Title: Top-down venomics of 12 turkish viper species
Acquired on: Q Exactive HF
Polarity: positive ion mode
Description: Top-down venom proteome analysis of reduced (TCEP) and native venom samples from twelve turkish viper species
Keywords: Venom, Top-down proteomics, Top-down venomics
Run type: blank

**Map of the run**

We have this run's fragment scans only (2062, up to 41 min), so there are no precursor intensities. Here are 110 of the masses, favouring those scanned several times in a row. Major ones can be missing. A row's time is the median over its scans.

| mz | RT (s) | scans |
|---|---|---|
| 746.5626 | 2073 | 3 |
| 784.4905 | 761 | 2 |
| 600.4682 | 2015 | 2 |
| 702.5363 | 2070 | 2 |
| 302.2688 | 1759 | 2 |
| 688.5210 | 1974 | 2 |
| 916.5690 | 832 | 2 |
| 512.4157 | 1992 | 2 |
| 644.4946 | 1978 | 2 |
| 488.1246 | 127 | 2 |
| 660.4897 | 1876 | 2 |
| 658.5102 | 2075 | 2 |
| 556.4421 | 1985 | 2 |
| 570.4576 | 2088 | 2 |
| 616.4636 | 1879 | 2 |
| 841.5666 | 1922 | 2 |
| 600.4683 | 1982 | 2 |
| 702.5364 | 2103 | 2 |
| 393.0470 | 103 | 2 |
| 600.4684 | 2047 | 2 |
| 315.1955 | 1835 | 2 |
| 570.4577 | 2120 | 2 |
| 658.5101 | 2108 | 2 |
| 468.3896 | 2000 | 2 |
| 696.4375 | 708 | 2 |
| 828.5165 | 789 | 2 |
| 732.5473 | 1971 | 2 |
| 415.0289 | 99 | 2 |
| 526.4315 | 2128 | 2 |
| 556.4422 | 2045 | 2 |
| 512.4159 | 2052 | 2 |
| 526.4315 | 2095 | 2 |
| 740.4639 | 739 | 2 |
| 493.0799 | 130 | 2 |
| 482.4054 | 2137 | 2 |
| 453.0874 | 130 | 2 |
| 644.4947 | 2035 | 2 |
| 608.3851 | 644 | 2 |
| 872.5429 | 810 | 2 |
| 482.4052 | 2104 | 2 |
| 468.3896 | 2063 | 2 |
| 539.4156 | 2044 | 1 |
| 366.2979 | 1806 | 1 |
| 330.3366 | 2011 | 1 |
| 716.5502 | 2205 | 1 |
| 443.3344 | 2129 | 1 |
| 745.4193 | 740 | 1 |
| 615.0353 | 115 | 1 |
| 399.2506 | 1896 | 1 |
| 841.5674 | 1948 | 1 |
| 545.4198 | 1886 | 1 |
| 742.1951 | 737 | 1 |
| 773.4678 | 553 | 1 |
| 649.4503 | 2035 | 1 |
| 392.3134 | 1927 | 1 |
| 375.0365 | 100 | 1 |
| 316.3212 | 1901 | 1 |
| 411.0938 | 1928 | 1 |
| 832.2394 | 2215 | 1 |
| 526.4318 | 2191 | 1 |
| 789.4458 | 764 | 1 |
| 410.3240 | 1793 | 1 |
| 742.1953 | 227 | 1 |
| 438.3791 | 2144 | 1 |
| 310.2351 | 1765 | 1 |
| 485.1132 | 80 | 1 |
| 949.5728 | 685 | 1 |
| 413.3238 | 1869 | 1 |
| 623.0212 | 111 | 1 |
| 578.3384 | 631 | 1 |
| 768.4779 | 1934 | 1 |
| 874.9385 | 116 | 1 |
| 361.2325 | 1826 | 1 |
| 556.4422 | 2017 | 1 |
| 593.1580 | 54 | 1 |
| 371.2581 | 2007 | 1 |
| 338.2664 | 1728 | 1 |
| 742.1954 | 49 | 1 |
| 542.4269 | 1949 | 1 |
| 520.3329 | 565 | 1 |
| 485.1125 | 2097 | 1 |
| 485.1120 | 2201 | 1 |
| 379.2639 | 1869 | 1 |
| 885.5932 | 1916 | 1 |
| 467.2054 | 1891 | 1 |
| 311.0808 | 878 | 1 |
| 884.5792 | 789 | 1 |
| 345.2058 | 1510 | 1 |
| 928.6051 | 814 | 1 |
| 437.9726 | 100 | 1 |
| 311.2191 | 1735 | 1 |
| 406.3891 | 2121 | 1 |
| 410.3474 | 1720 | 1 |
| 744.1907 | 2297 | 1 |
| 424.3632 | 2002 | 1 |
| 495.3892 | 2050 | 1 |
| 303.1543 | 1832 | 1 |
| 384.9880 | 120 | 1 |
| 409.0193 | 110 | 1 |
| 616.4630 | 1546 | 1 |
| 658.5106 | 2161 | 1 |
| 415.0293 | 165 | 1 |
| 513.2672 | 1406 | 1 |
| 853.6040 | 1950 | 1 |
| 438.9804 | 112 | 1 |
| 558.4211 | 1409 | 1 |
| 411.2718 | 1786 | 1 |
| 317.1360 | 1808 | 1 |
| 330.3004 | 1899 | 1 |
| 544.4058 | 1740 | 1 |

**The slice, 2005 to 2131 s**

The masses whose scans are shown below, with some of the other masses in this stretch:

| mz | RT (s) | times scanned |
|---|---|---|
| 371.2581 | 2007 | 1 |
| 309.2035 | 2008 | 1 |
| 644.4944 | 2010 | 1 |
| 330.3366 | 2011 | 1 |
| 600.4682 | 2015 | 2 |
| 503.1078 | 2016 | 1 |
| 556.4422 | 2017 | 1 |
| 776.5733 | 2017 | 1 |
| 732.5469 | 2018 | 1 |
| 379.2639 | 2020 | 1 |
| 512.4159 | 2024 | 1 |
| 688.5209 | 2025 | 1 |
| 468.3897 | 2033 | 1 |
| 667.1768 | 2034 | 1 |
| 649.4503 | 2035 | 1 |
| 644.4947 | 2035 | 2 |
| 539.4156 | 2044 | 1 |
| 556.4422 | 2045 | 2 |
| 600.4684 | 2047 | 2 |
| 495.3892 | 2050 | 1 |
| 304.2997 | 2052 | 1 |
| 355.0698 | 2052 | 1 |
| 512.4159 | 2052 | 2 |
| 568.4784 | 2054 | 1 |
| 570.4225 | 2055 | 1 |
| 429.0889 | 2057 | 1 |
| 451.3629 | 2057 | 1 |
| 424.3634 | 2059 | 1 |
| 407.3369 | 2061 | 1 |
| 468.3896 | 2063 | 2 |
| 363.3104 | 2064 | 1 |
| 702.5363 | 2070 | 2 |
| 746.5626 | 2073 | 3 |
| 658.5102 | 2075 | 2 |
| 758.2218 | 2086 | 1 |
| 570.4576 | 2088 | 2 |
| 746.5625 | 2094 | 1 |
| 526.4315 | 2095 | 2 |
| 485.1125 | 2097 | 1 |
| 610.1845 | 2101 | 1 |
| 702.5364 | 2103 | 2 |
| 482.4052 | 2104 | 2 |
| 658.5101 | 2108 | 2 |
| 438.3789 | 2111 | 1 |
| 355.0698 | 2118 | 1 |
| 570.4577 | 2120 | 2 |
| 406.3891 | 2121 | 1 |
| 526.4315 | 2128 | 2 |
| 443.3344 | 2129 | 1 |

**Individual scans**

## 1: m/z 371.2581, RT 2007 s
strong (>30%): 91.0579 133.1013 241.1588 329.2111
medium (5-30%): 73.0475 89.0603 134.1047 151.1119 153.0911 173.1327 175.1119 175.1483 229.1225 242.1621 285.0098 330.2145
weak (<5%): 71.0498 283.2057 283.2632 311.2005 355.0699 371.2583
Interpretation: The ion is C24H35O3+. Confidence 0.95.
Assigned peaks: 71.0498: C4H7O+; 133.1013: C10H13+; 151.1119: C10H15O+; 153.0911: C9H13O2+; 173.1327: C13H17+; 175.1119: C12H15O+; 175.1483: C13H19+; 229.1225: C15H17O2+; 241.1588: C17H21O+; 283.2057: C20H27O+ (C4H8O2 lost); 311.2005: C21H27O2+ (C3H8O lost); 329.2111: C21H29O3+ (C3H6 lost); 371.2583: C24H35O3+ precursor

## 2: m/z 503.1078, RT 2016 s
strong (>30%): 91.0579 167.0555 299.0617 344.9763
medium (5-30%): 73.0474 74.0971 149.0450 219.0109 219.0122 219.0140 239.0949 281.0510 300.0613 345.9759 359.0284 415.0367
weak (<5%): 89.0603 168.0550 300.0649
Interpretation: Likely siloxane background ion. Confidence 0.95.

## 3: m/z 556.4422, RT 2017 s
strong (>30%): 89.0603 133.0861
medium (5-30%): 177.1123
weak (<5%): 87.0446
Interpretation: Ion C28H62NO9+, likely [M+NH4]+ of C28H58O9; structure open. Confidence 0.96.
Assigned peaks: 87.0446: C4H7O2+; 89.0603: C4H9O2+; 133.0861: C6H13O3+; 177.1123: C8H17O4+
Possible structures for C28H58O9 [M+NH4]+ (probability): Octaethylene glycol monododecyl ether, CCCCCCCCCCCCOCCOCCOCCOCCOCCOCCOCCOCCO: 62%; none of these: 38%

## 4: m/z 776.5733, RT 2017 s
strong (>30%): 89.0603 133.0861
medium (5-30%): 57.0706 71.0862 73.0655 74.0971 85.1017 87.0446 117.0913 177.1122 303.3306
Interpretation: Ion C38H82NO14+, likely [M+NH4]+ of C38H78O14; structure open. Confidence 0.90.
Assigned peaks: 57.0706: C4H9+; 71.0862: C5H11+; 73.0655: C4H9O+; 85.1017: C6H13+; 87.0446: C4H7O2+; 89.0603: C4H9O2+; 117.0913: C6H13O2+; 133.0861: C6H13O3+; 177.1122: C8H17O4+

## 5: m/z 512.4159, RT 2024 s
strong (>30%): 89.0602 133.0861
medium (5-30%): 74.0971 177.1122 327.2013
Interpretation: Ion C26H58NO8+, likely [M+NH4]+ of C26H54O8; structure open. Confidence 0.92.
Assigned peaks: 89.0602: C4H9O2+; 133.0861: C6H13O3+; 177.1122: C8H17O4+; 327.2013: C14H31O8+
Possible structures for C26H54O8 [M+NH4]+ (probability): Dodecylheptaglycol, CCCCCCCCCCCCOCCOCCOCCOCCOCCOCCOCCO: 25%; CCCCCCCCCCC(C)OCCOCCOCCOCCOCCOCCOCCO (in silico): 4%; none of these: 71%

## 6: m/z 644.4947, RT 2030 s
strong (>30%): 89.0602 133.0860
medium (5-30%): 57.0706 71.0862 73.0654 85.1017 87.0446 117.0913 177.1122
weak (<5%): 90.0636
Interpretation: Tentatively CCCCCCCCCCCCOCCOCCOCCOCCOCCOCCOCCOCCOCCOCCO or a related isomer (C32H66O11, [M+NH4]+). Confidence 0.53.
Assigned peaks: 57.0706: C4H9+; 71.0862: C5H11+; 73.0654: C4H9O+; 85.1017: C6H13+; 87.0446: C4H7O2+; 89.0602: C4H9O2+; 117.0913: C6H13O2+; 133.0860: C6H13O3+; 177.1122: C8H17O4+
Possible structures for C32H66O11 [M+NH4]+ (probability): CCCCCCCCCCCCOCCOCCOCCOCCOCCOCCOCCOCCOCCOCCO: 33%; none of these: 67%

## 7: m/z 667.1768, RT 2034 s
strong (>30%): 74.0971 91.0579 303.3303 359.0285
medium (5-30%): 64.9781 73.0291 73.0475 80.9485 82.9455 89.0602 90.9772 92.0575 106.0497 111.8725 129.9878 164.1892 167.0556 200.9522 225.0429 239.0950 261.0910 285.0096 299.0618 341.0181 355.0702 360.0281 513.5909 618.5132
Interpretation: No confident formula. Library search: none.

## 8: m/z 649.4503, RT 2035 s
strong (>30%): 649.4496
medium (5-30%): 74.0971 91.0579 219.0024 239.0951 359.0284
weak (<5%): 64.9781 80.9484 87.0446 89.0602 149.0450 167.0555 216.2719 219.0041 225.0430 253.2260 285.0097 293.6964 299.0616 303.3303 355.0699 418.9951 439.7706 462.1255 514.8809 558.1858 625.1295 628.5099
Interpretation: Comes out with scan 6, and together they fit one molecule, C32H66O11, as [M+NH4]+ there and [M+Na]+ here. That would make the ion C32H66NaO11+.

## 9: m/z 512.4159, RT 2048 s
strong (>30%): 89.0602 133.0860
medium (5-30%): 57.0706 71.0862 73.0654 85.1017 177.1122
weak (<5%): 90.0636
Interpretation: Tentatively Dodecylheptaglycol, CCCCCCCCCCCCOCCOCCOCCOCCOCCOCCOCCO or a related isomer (C26H54O8, [M+NH4]+). Confidence 0.54.
Assigned peaks: 57.0706: C4H9+; 71.0862: C5H11+; 73.0654: C4H9O+; 85.1017: C6H13+; 89.0602: C4H9O2+; 133.0860: C6H13O3+; 177.1122: C8H17O4+

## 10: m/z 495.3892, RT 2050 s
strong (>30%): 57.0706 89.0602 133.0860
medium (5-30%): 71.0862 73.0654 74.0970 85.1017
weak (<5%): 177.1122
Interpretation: Appears at about the same time as scan 9, and together they fit one molecule, C26H54O8, as [M+NH4]+ there and [M+H]+ here. So this ion is probably C26H55O8+.
Assigned peaks: 57.0706: C4H9+; 71.0862: C5H11+; 73.0654: C4H9O+; 85.1017: C6H13+; 89.0602: C4H9O2+; 133.0860: C6H13O3+; 177.1122: C8H17O4+

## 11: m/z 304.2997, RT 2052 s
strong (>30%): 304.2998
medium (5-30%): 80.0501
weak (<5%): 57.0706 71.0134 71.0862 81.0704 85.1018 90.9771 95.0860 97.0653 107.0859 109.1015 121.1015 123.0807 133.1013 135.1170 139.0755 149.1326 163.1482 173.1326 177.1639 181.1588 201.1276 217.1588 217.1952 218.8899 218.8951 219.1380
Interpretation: Tentatively Cetylpyridinium, CCCCCCCCCCCCCCCC[n+]1ccccc1 or a related isomer (C21H38N, [M]+). Confidence 0.58. Class: Pyridines and derivatives.
Assigned peaks: 57.0706: C4H9+; 71.0862: C5H11+; 80.0501: C5H6N+; 81.0704: C6H9+; 85.1018: C6H13+; 95.0860: C7H11+; 107.0859: C8H11+; 109.1015: C8H13+; 121.1015: C9H13+; 133.1013: C10H13+; 135.1170: C10H15+; 149.1326: C11H17+; 163.1482: C12H19+; 177.1639: C13H21+; 217.1952: C16H25+ (C5H13N lost); 304.2998: C21H38N+ precursor

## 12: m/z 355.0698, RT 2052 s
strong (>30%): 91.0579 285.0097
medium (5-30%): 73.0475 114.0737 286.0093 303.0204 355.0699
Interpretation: Likely siloxane background ion. Confidence 0.95.

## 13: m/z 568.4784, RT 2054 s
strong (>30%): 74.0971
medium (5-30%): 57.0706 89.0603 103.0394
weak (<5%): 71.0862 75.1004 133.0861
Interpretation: The ion is C30H66NO8+. Confidence 0.97.
Assigned peaks: 57.0706: C4H9+; 71.0862: C5H11+; 103.0394: C4H7O3+

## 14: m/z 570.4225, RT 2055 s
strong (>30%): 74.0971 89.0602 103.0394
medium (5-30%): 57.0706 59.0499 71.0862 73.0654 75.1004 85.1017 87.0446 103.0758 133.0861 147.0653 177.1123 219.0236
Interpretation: The ion is C28H60NO10+. Confidence 1.00. Class: Carboxylic acids and derivatives.
Assigned peaks: 57.0706: C4H9+; 59.0499: C3H7O+; 71.0862: C5H11+; 73.0654: C4H9O+; 85.1017: C6H13+; 87.0446: C4H7O2+; 89.0602: C4H9O2+; 103.0394: C4H7O3+; 103.0758: C5H11O2+; 133.0861: C6H13O3+; 147.0653: C6H11O4+; 177.1123: C8H17O4+

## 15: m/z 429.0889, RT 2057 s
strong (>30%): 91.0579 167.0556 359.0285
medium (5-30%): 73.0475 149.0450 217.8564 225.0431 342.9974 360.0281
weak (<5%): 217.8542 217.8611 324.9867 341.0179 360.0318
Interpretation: Likely siloxane background ion. Confidence 0.95.

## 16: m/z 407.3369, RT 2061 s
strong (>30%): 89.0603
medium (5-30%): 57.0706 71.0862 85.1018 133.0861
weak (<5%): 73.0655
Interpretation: Laureth-5, C22H46O6, [M+H]+, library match (level 2). SMILES CCCCCCCCCCCCOCCOCCOCCOCCOCCO Chain isomers are possible.
Assigned peaks: 57.0706: C4H9+; 71.0862: C5H11+; 73.0655: C4H9O+; 85.1018: C6H13+

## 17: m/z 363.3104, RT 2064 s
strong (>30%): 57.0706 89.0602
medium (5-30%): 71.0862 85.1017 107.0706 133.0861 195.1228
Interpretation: Formula C20H42O5, ion [M+H]+. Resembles 3,6,9,12-Tetraoxatetracosan-1-ol (CCCCCCCCCCCCOCCOCCOCCOCCO) but not peak for peak; possibly an isomer. Chain, branch and double-bond positions are not determined.
Assigned peaks: 57.0706: C4H9+; 71.0862: C5H11+; 85.1017: C6H13+; 107.0706: C4H11O3+; 195.1228: C8H19O5+

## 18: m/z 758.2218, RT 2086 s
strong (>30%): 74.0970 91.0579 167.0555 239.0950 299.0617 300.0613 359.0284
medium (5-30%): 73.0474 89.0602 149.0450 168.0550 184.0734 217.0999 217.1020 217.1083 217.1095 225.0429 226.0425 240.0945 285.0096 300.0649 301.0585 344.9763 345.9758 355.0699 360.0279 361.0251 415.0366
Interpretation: Likely siloxane background ion. Confidence 0.95.

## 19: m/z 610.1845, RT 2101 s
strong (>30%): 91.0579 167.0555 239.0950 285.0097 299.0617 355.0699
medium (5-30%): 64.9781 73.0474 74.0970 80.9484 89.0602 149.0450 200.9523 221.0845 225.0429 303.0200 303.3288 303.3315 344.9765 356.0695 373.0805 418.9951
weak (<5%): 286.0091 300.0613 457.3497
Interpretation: Likely siloxane background ion. Confidence 0.95.

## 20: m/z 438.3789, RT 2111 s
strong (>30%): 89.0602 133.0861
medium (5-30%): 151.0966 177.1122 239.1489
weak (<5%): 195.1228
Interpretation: Ion C23H52NO6+, likely [M+NH4]+ of C23H48O6; structure open. Confidence 0.90.
Assigned peaks: 151.0966: C6H15O4+; 195.1228: C8H19O5+; 239.1489: C10H23O6+
Possible structures for C23H48O6 [M+NH4]+ (probability): 2-[2-[2-[2-(2-tridecoxyethoxy)ethoxy]ethoxy]ethoxy]ethanol, CCCCCCCCCCCCCOCCOCCOCCOCCOCCO: 13%; CCCCCCCCCCCC(C)OCCOCCOCCOCCOCCO (in silico): 8%; CCCCCCCC(CCCCC)OCCOCCOCCOCCOCCO: 3%; none of these: 76%

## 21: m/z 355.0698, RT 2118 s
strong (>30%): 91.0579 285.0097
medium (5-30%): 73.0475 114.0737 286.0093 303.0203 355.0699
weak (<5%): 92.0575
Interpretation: Likely siloxane background ion. Confidence 0.95.

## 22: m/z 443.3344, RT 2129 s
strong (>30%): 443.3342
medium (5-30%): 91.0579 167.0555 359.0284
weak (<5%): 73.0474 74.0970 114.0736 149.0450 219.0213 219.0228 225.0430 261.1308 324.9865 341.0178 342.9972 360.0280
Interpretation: Likely siloxane background ion. Confidence 0.95.

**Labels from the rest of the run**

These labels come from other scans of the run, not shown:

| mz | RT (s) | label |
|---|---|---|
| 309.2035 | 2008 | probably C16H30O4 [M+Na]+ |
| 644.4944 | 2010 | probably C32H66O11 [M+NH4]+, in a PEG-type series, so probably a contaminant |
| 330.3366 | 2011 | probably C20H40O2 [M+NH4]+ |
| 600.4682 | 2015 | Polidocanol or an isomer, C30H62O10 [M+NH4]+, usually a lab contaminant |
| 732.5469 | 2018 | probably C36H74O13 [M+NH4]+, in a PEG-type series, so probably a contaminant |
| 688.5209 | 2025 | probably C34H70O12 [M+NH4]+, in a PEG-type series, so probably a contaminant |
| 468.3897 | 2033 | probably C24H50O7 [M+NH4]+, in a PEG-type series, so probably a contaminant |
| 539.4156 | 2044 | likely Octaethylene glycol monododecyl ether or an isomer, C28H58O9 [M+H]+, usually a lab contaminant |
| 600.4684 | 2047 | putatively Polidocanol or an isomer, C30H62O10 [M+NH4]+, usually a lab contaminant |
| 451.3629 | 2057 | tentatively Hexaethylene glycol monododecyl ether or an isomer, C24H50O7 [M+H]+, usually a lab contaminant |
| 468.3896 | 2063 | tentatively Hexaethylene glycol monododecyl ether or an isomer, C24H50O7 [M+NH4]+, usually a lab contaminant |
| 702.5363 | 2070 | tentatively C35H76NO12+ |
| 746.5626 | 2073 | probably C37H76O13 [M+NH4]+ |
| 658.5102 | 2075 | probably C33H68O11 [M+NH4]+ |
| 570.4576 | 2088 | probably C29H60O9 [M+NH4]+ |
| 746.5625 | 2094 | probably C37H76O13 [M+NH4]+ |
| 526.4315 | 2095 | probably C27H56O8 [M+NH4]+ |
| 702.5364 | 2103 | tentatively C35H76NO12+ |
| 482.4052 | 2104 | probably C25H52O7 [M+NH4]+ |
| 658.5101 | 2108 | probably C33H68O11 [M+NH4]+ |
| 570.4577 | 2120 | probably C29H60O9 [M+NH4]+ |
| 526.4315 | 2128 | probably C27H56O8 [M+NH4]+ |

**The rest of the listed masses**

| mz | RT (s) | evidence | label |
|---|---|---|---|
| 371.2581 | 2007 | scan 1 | C24H35O3+ |
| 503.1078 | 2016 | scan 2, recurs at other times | probably a siloxane background ion (perhaps background, or a peak's tail) |
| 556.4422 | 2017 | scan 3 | probably C28H58O9 [M+NH4]+, in a PEG-type series, so probably a contaminant |
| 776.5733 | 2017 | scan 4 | probably C38H78O14 [M+NH4]+, in a PEG-type series, so probably a contaminant |
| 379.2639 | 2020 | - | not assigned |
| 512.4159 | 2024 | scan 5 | probably C26H54O8 [M+NH4]+, in a PEG-type series, so probably a contaminant |
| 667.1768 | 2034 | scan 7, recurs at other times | not assigned (perhaps background, or a peak's tail) |
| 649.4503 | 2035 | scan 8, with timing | probably [M+Na]+ of the molecule that gives 644.4947 (tentatively CCCCCCCCCCCCOCCOCCOCCOCCOCCOCCOCCOCCOCCOCCO or an isomer), usually a lab contaminant |
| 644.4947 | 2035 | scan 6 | tentatively CCCCCCCCCCCCOCCOCCOCCOCCOCCOCCOCCOCCOCCOCCO or an isomer, C32H66O11 [M+NH4]+, usually a lab contaminant |
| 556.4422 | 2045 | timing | probably [M+NH4]+ of the molecule that gives 539.4156 (likely Octaethylene glycol monododecyl ether or an isomer), usually a lab contaminant |
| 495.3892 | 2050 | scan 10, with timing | probably [M+H]+ of the molecule that gives 512.4159 (tentatively Dodecylheptaglycol or an isomer), usually a lab contaminant |
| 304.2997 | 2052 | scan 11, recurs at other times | tentatively Cetylpyridinium or an isomer, C21H38N [M]+, usually a lab contaminant (perhaps background, or a peak's tail) |
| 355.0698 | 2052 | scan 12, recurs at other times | probably a siloxane background ion (perhaps background, or a peak's tail) |
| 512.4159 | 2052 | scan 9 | tentatively Dodecylheptaglycol or an isomer, C26H54O8 [M+NH4]+, usually a lab contaminant |
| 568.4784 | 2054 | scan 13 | C30H66NO8+ |
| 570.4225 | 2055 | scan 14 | C28H60NO10+ |
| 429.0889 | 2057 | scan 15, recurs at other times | probably a siloxane background ion (perhaps background, or a peak's tail) |
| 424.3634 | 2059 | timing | probably [M+NH4]+ of the molecule that gives 407.3369 (putatively Laureth-5 or an isomer), usually a lab contaminant |
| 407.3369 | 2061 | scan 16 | putatively Laureth-5 or an isomer, C22H46O6 [M+H]+, usually a lab contaminant |
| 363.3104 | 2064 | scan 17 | tentatively 3,6,9,12-Tetraoxatetracosan-1-ol or an isomer, C20H42O5 [M+H]+, usually a lab contaminant |
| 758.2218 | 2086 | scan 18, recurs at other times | probably a siloxane background ion (perhaps background, or a peak's tail) |
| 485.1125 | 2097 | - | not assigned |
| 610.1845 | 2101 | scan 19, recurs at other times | probably a siloxane background ion (perhaps background, or a peak's tail) |
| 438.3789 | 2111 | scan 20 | probably C23H48O6 [M+NH4]+ |
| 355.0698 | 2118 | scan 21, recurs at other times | probably a siloxane background ion (perhaps background, or a peak's tail) |
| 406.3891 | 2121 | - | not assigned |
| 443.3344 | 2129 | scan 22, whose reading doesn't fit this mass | not assigned |

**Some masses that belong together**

- At 2035 s, 2 masses probably come from one molecule, tentatively CCCCCCCCCCCCOCCOCCOCCOCCOCCOCCOCCOCCOCCOCCO or an isomer (C32H66O11), usually a lab contaminant: 644.4947 [M+NH4]+ and 649.4503 [M+Na]+.
- At 2044 s, 2 masses probably come from one molecule, likely Octaethylene glycol monododecyl ether or an isomer (C28H58O9), usually a lab contaminant: 539.4156 [M+H]+ and 556.4422 [M+NH4]+.
- At 2052 s, 2 masses probably come from one molecule, tentatively Dodecylheptaglycol or an isomer (C26H54O8), usually a lab contaminant: 512.4159 [M+NH4]+ and 495.3892 [M+H]+.
- At 2061 s, 2 masses probably come from one molecule, putatively Laureth-5 or an isomer (C22H46O6), usually a lab contaminant: 407.3369 [M+H]+ and 424.3634 [M+NH4]+.